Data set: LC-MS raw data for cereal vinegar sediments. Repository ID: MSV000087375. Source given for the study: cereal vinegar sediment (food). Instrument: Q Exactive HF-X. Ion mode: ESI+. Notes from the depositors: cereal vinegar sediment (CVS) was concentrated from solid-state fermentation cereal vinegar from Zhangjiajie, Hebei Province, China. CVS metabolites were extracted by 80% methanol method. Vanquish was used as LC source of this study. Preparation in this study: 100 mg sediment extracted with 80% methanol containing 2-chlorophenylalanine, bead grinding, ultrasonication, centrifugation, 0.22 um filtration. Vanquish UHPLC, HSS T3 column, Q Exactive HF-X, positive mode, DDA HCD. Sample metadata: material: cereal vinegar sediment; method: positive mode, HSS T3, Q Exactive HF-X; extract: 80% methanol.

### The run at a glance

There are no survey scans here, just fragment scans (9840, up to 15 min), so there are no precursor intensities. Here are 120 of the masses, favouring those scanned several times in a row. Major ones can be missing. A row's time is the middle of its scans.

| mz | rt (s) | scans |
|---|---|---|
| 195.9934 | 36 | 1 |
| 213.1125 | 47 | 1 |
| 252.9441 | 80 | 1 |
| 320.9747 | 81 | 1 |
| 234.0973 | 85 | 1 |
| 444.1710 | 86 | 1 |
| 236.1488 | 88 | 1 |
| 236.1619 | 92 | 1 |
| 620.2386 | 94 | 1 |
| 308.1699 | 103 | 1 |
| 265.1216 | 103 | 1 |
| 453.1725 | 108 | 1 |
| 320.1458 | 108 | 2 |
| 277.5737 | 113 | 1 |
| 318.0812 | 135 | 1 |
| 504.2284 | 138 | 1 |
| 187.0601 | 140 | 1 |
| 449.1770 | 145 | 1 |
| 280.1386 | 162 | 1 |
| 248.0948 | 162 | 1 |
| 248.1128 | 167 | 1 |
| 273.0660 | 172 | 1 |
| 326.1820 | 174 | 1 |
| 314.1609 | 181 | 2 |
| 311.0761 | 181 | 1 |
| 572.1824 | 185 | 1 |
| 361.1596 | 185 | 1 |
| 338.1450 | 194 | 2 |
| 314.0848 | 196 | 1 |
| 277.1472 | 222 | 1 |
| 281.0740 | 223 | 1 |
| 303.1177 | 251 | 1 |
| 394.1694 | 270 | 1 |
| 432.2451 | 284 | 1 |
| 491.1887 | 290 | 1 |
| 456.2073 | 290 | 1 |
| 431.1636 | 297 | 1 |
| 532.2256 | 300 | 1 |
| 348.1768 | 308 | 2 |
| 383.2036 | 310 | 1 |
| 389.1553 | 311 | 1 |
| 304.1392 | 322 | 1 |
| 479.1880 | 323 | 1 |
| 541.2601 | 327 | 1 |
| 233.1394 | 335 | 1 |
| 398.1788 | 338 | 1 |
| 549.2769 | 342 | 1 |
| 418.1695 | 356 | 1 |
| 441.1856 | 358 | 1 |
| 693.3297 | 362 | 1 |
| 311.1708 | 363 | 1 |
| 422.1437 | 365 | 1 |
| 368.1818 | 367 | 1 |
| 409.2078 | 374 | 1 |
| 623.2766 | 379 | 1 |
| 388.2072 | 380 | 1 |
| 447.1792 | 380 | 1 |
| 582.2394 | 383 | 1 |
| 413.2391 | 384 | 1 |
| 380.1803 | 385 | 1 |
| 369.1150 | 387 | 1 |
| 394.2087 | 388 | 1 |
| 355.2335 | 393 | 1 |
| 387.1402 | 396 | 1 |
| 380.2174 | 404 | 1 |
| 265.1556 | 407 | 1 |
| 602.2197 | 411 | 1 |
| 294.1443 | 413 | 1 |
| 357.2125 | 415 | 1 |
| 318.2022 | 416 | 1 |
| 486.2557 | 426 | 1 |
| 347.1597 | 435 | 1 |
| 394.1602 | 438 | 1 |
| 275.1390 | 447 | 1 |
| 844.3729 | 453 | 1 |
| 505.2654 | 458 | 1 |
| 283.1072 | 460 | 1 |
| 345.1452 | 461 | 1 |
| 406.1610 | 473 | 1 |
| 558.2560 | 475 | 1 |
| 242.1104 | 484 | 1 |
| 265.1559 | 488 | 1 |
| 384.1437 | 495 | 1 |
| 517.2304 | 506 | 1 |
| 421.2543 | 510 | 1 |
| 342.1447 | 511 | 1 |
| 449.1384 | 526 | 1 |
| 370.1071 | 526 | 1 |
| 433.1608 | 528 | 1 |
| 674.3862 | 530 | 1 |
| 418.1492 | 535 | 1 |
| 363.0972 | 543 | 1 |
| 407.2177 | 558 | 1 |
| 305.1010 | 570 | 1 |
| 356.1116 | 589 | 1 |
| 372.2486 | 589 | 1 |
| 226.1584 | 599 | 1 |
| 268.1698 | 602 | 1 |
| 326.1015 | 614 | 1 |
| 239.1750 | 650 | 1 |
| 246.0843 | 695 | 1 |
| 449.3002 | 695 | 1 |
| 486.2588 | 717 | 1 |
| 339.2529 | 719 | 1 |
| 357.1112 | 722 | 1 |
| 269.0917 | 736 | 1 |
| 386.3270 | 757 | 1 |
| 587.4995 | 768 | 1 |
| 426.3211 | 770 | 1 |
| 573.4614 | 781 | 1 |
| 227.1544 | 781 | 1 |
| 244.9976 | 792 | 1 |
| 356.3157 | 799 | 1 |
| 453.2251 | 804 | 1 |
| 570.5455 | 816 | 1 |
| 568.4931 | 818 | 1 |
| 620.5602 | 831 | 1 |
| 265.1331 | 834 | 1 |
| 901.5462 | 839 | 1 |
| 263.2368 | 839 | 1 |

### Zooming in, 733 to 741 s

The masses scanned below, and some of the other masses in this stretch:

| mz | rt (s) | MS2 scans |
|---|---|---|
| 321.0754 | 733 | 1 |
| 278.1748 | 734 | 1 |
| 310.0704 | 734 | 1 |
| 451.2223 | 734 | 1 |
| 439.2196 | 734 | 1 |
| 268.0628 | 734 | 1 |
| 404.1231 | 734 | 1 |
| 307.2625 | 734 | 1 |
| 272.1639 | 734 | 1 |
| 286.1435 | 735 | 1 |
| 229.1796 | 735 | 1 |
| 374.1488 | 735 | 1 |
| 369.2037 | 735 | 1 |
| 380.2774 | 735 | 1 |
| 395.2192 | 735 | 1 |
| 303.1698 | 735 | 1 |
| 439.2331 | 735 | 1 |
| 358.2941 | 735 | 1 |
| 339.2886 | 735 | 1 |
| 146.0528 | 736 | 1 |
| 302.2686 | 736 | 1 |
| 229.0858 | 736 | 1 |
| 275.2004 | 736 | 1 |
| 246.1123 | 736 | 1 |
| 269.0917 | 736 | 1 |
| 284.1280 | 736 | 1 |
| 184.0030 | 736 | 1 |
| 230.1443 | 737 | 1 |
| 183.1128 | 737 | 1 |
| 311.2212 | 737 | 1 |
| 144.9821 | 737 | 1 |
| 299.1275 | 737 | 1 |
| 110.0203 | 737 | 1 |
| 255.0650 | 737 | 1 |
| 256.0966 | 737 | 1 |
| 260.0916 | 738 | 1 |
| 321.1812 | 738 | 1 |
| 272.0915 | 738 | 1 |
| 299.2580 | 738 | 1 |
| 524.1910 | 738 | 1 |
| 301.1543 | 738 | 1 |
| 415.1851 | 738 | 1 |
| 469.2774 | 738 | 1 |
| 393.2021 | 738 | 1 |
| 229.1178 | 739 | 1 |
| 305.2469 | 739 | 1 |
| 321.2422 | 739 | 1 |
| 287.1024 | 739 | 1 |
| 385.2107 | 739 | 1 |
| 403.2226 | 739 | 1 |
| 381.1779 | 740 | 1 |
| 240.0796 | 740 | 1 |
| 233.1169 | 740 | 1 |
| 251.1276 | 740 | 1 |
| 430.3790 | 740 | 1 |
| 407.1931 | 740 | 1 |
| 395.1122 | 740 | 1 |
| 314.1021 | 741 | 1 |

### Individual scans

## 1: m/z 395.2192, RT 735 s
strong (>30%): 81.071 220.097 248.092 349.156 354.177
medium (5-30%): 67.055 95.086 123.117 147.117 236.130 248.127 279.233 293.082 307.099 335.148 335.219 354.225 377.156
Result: Best ion formula, uncertain: C20H36KO5+. Another ion of the same compound would help confirm this.

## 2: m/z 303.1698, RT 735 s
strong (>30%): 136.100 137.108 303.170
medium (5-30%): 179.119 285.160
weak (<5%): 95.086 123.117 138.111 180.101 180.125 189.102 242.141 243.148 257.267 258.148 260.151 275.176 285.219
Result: The ion is C17H23N2O3+.
Assigned peaks: m/z 136.100 C8H12N2+•; m/z 137.108 C8H13N2+; m/z 179.119 C10H15N2O+; m/z 275.176 C16H23N2O2+; m/z 303.170 C17H23N2O3+ (precursor)

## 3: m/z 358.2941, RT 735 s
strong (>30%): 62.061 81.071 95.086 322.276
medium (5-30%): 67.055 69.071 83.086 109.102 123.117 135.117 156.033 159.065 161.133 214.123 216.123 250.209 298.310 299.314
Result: Best ion formula, uncertain: C20H40NO4+.
Assigned peaks: m/z 62.061 C2H8NO+; m/z 67.055 C5H7+; m/z 69.071 C5H9+; m/z 81.071 C6H9+; m/z 83.086 C6H11+; m/z 95.086 C7H11+; m/z 109.102 C8H13+; m/z 123.117 C9H15+; m/z 135.117 C10H15+; m/z 159.065 C7H11O4+; m/z 161.133 C12H17+; m/z 216.123 C10H18NO4+; m/z 322.276 C20H36NO2+

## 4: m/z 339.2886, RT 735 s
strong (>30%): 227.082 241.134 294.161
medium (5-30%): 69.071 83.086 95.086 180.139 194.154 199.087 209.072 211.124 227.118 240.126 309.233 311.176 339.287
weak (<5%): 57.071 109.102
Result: Best ion formula, uncertain: C21H39O3+. Much of the strong signal is not assigned to this ion.

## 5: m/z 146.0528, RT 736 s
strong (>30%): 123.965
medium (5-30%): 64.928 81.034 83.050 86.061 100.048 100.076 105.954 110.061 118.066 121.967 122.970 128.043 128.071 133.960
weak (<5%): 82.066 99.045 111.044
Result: Best ion formula, uncertain: C6H9O4+. The selected precursor is its M+1 isotope peak.

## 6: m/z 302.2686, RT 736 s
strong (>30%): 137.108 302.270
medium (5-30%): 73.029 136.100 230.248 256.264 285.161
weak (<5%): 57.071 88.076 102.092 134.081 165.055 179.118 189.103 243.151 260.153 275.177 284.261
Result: Best ion formula, uncertain: C17H36NO3+. The call may need more than this one scan.

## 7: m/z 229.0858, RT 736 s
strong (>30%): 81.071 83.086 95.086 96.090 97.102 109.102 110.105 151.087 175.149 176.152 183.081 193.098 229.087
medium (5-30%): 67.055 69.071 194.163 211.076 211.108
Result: Ion C14H13O3+, likely [M+H]+ of C14H12O3; structure open.

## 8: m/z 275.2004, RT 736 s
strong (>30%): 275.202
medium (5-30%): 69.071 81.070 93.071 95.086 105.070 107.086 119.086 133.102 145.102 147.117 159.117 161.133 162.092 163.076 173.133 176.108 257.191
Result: The ion is C18H27O2+.
Assigned peaks: m/z 69.071 C5H9+; m/z 81.070 C6H9+; m/z 93.071 C7H9+; m/z 95.086 C7H11+; m/z 105.070 C8H9+; m/z 107.086 C8H11+; m/z 119.086 C9H11+; m/z 133.102 C10H13+; m/z 145.102 C11H13+; m/z 147.117 C11H15+; m/z 159.117 C12H15+; m/z 161.133 C12H17+; m/z 163.076 C10H11O2+; m/z 173.133 C13H17+; m/z 257.191 C18H25O+; m/z 275.202 C18H27O2+ (precursor)

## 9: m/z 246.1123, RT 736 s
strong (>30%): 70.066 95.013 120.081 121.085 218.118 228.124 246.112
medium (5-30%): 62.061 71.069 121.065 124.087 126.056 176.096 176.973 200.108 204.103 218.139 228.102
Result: The ion is C14H16NO3+.
Assigned peaks: m/z 62.061 C2H8NO+; m/z 70.066 C4H8N+; m/z 95.013 C5H3O2+; m/z 120.081 C8H10N+; m/z 121.065 C8H9O+; m/z 126.056 C6H8NO2+; m/z 200.108 C13H14NO+; m/z 204.103 C12H14NO2+; m/z 218.118 C13H16NO2+; m/z 228.102 C14H14NO2+; m/z 246.112 C14H16NO3+ (precursor)

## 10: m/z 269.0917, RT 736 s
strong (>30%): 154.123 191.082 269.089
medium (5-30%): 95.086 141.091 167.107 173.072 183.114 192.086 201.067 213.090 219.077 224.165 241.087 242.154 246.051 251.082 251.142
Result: Precursor loses H2O to 251.082. Small ions: 95.086 C7H11+.

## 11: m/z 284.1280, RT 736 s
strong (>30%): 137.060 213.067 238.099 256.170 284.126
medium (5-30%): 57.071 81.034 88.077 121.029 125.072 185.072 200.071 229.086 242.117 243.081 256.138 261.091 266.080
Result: Ion C17H18NO3+, likely [M+H]+ of C17H17NO3; structure open.

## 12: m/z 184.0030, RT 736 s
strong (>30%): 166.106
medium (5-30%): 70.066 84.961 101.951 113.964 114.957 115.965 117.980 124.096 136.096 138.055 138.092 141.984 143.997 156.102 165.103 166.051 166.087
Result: Not annotated.

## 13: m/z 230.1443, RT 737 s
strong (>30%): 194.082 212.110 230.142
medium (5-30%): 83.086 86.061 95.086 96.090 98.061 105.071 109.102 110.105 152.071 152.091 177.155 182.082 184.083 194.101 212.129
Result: Small ions: 109.102 C8H13+, 95.086 C7H11+, 83.086 C6H11+.

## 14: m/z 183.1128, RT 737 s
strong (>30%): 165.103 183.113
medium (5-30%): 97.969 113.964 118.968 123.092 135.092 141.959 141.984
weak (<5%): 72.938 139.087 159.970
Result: Best ion formula, uncertain: C9H15N2O2+.
Assigned peaks: m/z 123.092 C7H11N2+; m/z 135.092 C8H11N2+; m/z 139.087 C7H11N2O+; m/z 165.103 C9H13N2O+; m/z 183.113 C9H15N2O2+ (precursor)

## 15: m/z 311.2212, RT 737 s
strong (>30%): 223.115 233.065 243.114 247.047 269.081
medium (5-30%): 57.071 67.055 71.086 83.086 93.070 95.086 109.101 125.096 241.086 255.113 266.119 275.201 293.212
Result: Best ion formula, uncertain: C18H31O4+.

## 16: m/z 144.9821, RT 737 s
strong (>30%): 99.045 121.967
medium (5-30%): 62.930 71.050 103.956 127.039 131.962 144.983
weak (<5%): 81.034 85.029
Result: Reads as inorganic or metal-containing ion.

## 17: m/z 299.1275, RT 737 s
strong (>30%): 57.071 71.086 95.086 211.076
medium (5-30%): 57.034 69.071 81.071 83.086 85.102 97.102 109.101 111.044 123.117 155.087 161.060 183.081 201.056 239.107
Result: The ion is C18H19O4+.
Assigned peaks: m/z 57.034 C3H5O+; m/z 57.071 C4H9+; m/z 69.071 C5H9+; m/z 71.086 C5H11+; m/z 81.071 C6H9+; m/z 83.086 C6H11+; m/z 85.102 C6H13+; m/z 95.086 C7H11+; m/z 97.102 C7H13+; m/z 109.101 C8H13+; m/z 111.044 C6H7O2+; m/z 155.087 C12H11+; m/z 161.060 C10H9O2+; m/z 183.081 C13H11O+; m/z 201.056 C12H9O3+; m/z 211.076 C14H11O2+; m/z 239.107 C16H15O2+

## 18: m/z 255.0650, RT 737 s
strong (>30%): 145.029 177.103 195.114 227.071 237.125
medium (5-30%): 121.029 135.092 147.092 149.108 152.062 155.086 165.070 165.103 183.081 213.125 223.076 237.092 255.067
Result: The ion is C15H11O4+. A better scan would help confirm this. Much of the strong signal is not assigned to this ion.

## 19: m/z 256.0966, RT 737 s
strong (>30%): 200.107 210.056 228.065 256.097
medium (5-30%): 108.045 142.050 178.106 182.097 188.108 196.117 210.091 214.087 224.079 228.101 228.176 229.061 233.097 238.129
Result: The ion is C15H14NO3+.
Assigned peaks: m/z 108.045 C6H6NO+; m/z 142.050 C6H8NO3+; m/z 182.097 C13H12N+; m/z 200.107 C13H14NO+; m/z 210.056 C13H8NO2+; m/z 210.091 C14H12NO+; m/z 214.087 C13H12NO2+; m/z 256.097 C15H14NO3+ (precursor)

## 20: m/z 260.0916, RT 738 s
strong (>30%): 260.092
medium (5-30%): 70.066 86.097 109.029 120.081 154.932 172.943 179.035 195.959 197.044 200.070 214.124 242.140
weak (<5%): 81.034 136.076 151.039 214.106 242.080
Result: Ion C14H14NO4+, likely [M+H]+ of C14H13NO4; structure open.

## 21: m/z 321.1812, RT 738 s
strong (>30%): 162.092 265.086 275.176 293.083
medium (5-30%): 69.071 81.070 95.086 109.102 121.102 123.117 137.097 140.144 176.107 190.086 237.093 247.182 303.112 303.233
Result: The ion is C17H25N2O4+.
Assigned peaks: m/z 69.071 C5H9+; m/z 81.070 C6H9+; m/z 95.086 C7H11+; m/z 109.102 C8H13+; m/z 121.102 C9H13+; m/z 123.117 C9H15+; m/z 137.097 C9H13O+; m/z 140.144 C9H18N+; m/z 162.092 C10H12NO+; m/z 176.107 C11H14NO+; m/z 247.182 C15H23N2O+; m/z 275.176 C16H23N2O2+

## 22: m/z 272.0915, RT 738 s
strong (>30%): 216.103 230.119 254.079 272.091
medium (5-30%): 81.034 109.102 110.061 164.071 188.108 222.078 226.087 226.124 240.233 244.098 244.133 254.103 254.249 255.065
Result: Precursor loses CO to 244.098, CH2O2 to 226.087. Small ions: 110.061 C6H8NO+, 109.102 C8H13+, 81.034 C5H5O+.

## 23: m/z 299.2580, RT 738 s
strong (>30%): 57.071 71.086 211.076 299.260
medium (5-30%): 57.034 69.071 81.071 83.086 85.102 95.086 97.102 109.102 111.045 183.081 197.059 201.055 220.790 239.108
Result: Best ion formula, uncertain: C18H35O3+. A better scan would help confirm this.
Assigned peaks: m/z 57.034 C3H5O+; m/z 57.071 C4H9+; m/z 69.071 C5H9+; m/z 71.086 C5H11+; m/z 81.071 C6H9+; m/z 83.086 C6H11+; m/z 85.102 C6H13+; m/z 95.086 C7H11+; m/z 97.102 C7H13+; m/z 109.102 C8H13+; m/z 111.045 C6H7O2+; m/z 299.260 C18H35O3+ (precursor)

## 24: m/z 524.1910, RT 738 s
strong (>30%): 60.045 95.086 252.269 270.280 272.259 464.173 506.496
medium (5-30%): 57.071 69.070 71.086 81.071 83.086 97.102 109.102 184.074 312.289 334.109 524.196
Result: Precursor loses C2H4O2 to 464.173. Small ions: 109.102 C8H13+, 97.102 C7H13+, 95.086 C7H11+, 83.086 C6H11+, 81.071 C6H9+, 71.086 C5H11+, 69.070 C5H9+, 57.071 C4H9+.

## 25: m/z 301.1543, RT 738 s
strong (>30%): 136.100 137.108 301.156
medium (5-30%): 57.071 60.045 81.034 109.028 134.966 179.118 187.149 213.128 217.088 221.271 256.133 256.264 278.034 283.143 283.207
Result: Best ion formula, uncertain: C17H21N2O3+.
Assigned peaks: m/z 57.071 C4H9+; m/z 60.045 C2H6NO+; m/z 81.034 C5H5O+; m/z 109.028 C6H5O2+; m/z 136.100 C8H12N2+•; m/z 137.108 C8H13N2+; m/z 187.149 C14H19+; m/z 213.128 C15H17O+; m/z 301.156 C17H21N2O3+ (precursor)

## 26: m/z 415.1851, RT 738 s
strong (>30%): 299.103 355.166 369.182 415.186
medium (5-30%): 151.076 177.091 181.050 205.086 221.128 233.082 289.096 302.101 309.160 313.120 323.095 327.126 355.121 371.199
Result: Precursor loses CH2O2 to 369.182, C2H4O2 to 355.166. Small ions: 151.076 C9H11O2+.

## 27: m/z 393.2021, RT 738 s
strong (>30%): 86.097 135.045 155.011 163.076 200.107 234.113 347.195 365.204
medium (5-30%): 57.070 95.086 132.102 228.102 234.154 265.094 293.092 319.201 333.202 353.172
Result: Best ion formula, uncertain: C20H29N2O6+.
Assigned peaks: m/z 57.070 C4H9+; m/z 86.097 C5H12N+; m/z 95.086 C7H11+; m/z 132.102 C6H14NO2+; m/z 135.045 C8H7O2+; m/z 163.076 C10H11O2+; m/z 200.107 C13H14NO+; m/z 228.102 C14H14NO2+; m/z 234.113 C13H16NO3+; m/z 353.172 C17H25N2O6+

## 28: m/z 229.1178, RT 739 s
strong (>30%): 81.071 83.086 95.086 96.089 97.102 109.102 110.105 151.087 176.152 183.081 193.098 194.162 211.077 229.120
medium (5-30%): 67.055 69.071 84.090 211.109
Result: Ion C10H17N2O4+, likely [M+H]+ of C10H16N2O4; structure open.
Assigned peaks: m/z 67.055 C5H7+; m/z 69.071 C5H9+; m/z 81.071 C6H9+; m/z 83.086 C6H11+; m/z 95.086 C7H11+; m/z 97.102 C7H13+; m/z 109.102 C8H13+; m/z 151.087 C8H11N2O+; m/z 193.098 C10H13N2O2+; m/z 211.109 C10H15N2O3+; m/z 229.120 C10H17N2O4+ (precursor)

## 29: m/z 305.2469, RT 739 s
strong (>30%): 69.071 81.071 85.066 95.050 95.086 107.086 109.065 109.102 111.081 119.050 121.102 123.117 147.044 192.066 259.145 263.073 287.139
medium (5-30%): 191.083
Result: Ion C20H33O2+, likely [M+H]+ of C20H32O2; structure open.
Assigned peaks: m/z 69.071 C5H9+; m/z 81.071 C6H9+; m/z 85.066 C5H9O+; m/z 95.050 C6H7O+; m/z 95.086 C7H11+; m/z 107.086 C8H11+; m/z 109.065 C7H9O+; m/z 109.102 C8H13+; m/z 111.081 C7H11O+; m/z 119.050 C8H7O+; m/z 121.102 C9H13+; m/z 123.117 C9H15+

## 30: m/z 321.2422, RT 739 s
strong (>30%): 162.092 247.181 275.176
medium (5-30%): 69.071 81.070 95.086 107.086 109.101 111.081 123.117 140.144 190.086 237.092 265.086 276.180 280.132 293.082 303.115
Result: Best ion formula, uncertain: C20H33O3+. Much of the strong signal is not assigned to this ion.

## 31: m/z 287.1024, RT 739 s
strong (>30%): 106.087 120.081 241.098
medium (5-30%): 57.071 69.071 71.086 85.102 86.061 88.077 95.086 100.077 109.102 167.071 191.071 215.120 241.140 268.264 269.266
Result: Ion C15H15N2O4+, likely [M+H]+ of C15H14N2O4; structure open.
Assigned peaks: m/z 57.071 C4H9+; m/z 69.071 C5H9+; m/z 86.061 C4H8NO+; m/z 95.086 C7H11+; m/z 100.077 C5H10NO+; m/z 120.081 C8H10N+; m/z 167.071 C9H11O3+; m/z 191.071 C11H11O3+; m/z 241.098 C14H13N2O2+

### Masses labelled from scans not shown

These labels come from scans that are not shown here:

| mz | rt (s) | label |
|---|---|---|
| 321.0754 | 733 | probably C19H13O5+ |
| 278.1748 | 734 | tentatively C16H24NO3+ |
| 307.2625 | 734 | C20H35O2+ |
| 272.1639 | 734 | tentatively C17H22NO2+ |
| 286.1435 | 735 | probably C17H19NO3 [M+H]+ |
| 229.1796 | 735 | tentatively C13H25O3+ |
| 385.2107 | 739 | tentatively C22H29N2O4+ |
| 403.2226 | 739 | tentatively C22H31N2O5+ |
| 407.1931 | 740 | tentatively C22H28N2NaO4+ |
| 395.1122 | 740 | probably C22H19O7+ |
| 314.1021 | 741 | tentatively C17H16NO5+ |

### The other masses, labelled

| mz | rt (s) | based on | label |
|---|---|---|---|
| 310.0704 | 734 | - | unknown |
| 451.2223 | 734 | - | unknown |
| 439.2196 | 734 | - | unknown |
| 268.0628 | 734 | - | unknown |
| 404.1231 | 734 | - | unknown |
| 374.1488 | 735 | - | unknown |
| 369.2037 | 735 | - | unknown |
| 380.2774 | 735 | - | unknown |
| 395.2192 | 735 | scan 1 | tentatively C20H36KO5+ |
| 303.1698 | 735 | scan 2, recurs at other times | C17H23N2O3+ (perhaps background, or a peak's tail) |
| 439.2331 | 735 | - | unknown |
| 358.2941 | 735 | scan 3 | tentatively C20H40NO4+ |
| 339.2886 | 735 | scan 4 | tentatively C21H39O3+ (the spectrum may be mixed) |
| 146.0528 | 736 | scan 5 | perhaps an isotope peak of C6H9O4+ |
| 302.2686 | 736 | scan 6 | tentatively C17H36NO3+ |
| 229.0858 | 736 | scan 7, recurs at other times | probably C14H12O3 [M+H]+ (perhaps background, or a peak's tail) |
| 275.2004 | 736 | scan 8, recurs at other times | C18H27O2+ (perhaps background, or a peak's tail) |
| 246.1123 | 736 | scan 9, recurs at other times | C14H16NO3+ (perhaps background, or a peak's tail) |
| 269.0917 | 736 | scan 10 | unknown |
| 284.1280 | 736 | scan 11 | probably C17H17NO3 [M+H]+ |
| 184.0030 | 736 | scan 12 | unknown |
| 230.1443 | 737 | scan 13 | unknown |
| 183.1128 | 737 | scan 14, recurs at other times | tentatively C9H15N2O2+ (perhaps background, or a peak's tail) |
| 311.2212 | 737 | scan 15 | tentatively C18H31O4+ |
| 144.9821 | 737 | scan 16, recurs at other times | probably an inorganic or metal-containing ion (perhaps background, or a peak's tail) |
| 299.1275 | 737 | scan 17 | C18H19O4+ |
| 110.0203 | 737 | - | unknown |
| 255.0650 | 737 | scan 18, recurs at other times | probably C15H11O4+ (the spectrum may be mixed) (perhaps background, or a peak's tail) |
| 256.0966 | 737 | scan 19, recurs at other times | C15H14NO3+ (perhaps background, or a peak's tail) |
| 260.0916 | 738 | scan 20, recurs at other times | probably C14H13NO4 [M+H]+ (perhaps background, or a peak's tail) |
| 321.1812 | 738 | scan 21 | C17H25N2O4+ |
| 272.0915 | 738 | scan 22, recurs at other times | unknown (perhaps background, or a peak's tail) |
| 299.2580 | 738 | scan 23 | tentatively C18H35O3+ |
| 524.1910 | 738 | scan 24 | unknown |
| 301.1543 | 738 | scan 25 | tentatively C17H21N2O3+ |
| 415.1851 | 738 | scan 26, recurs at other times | unknown (perhaps background, or a peak's tail) |
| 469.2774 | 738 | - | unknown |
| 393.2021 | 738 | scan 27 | tentatively C20H29N2O6+ |
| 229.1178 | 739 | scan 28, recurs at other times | probably C10H16N2O4 [M+H]+ (perhaps background, or a peak's tail) |
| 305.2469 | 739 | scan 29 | probably C20H32O2 [M+H]+ |
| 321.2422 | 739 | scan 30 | tentatively C20H33O3+ (the spectrum may be mixed) |
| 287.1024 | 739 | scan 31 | probably C15H14N2O4 [M+H]+ |
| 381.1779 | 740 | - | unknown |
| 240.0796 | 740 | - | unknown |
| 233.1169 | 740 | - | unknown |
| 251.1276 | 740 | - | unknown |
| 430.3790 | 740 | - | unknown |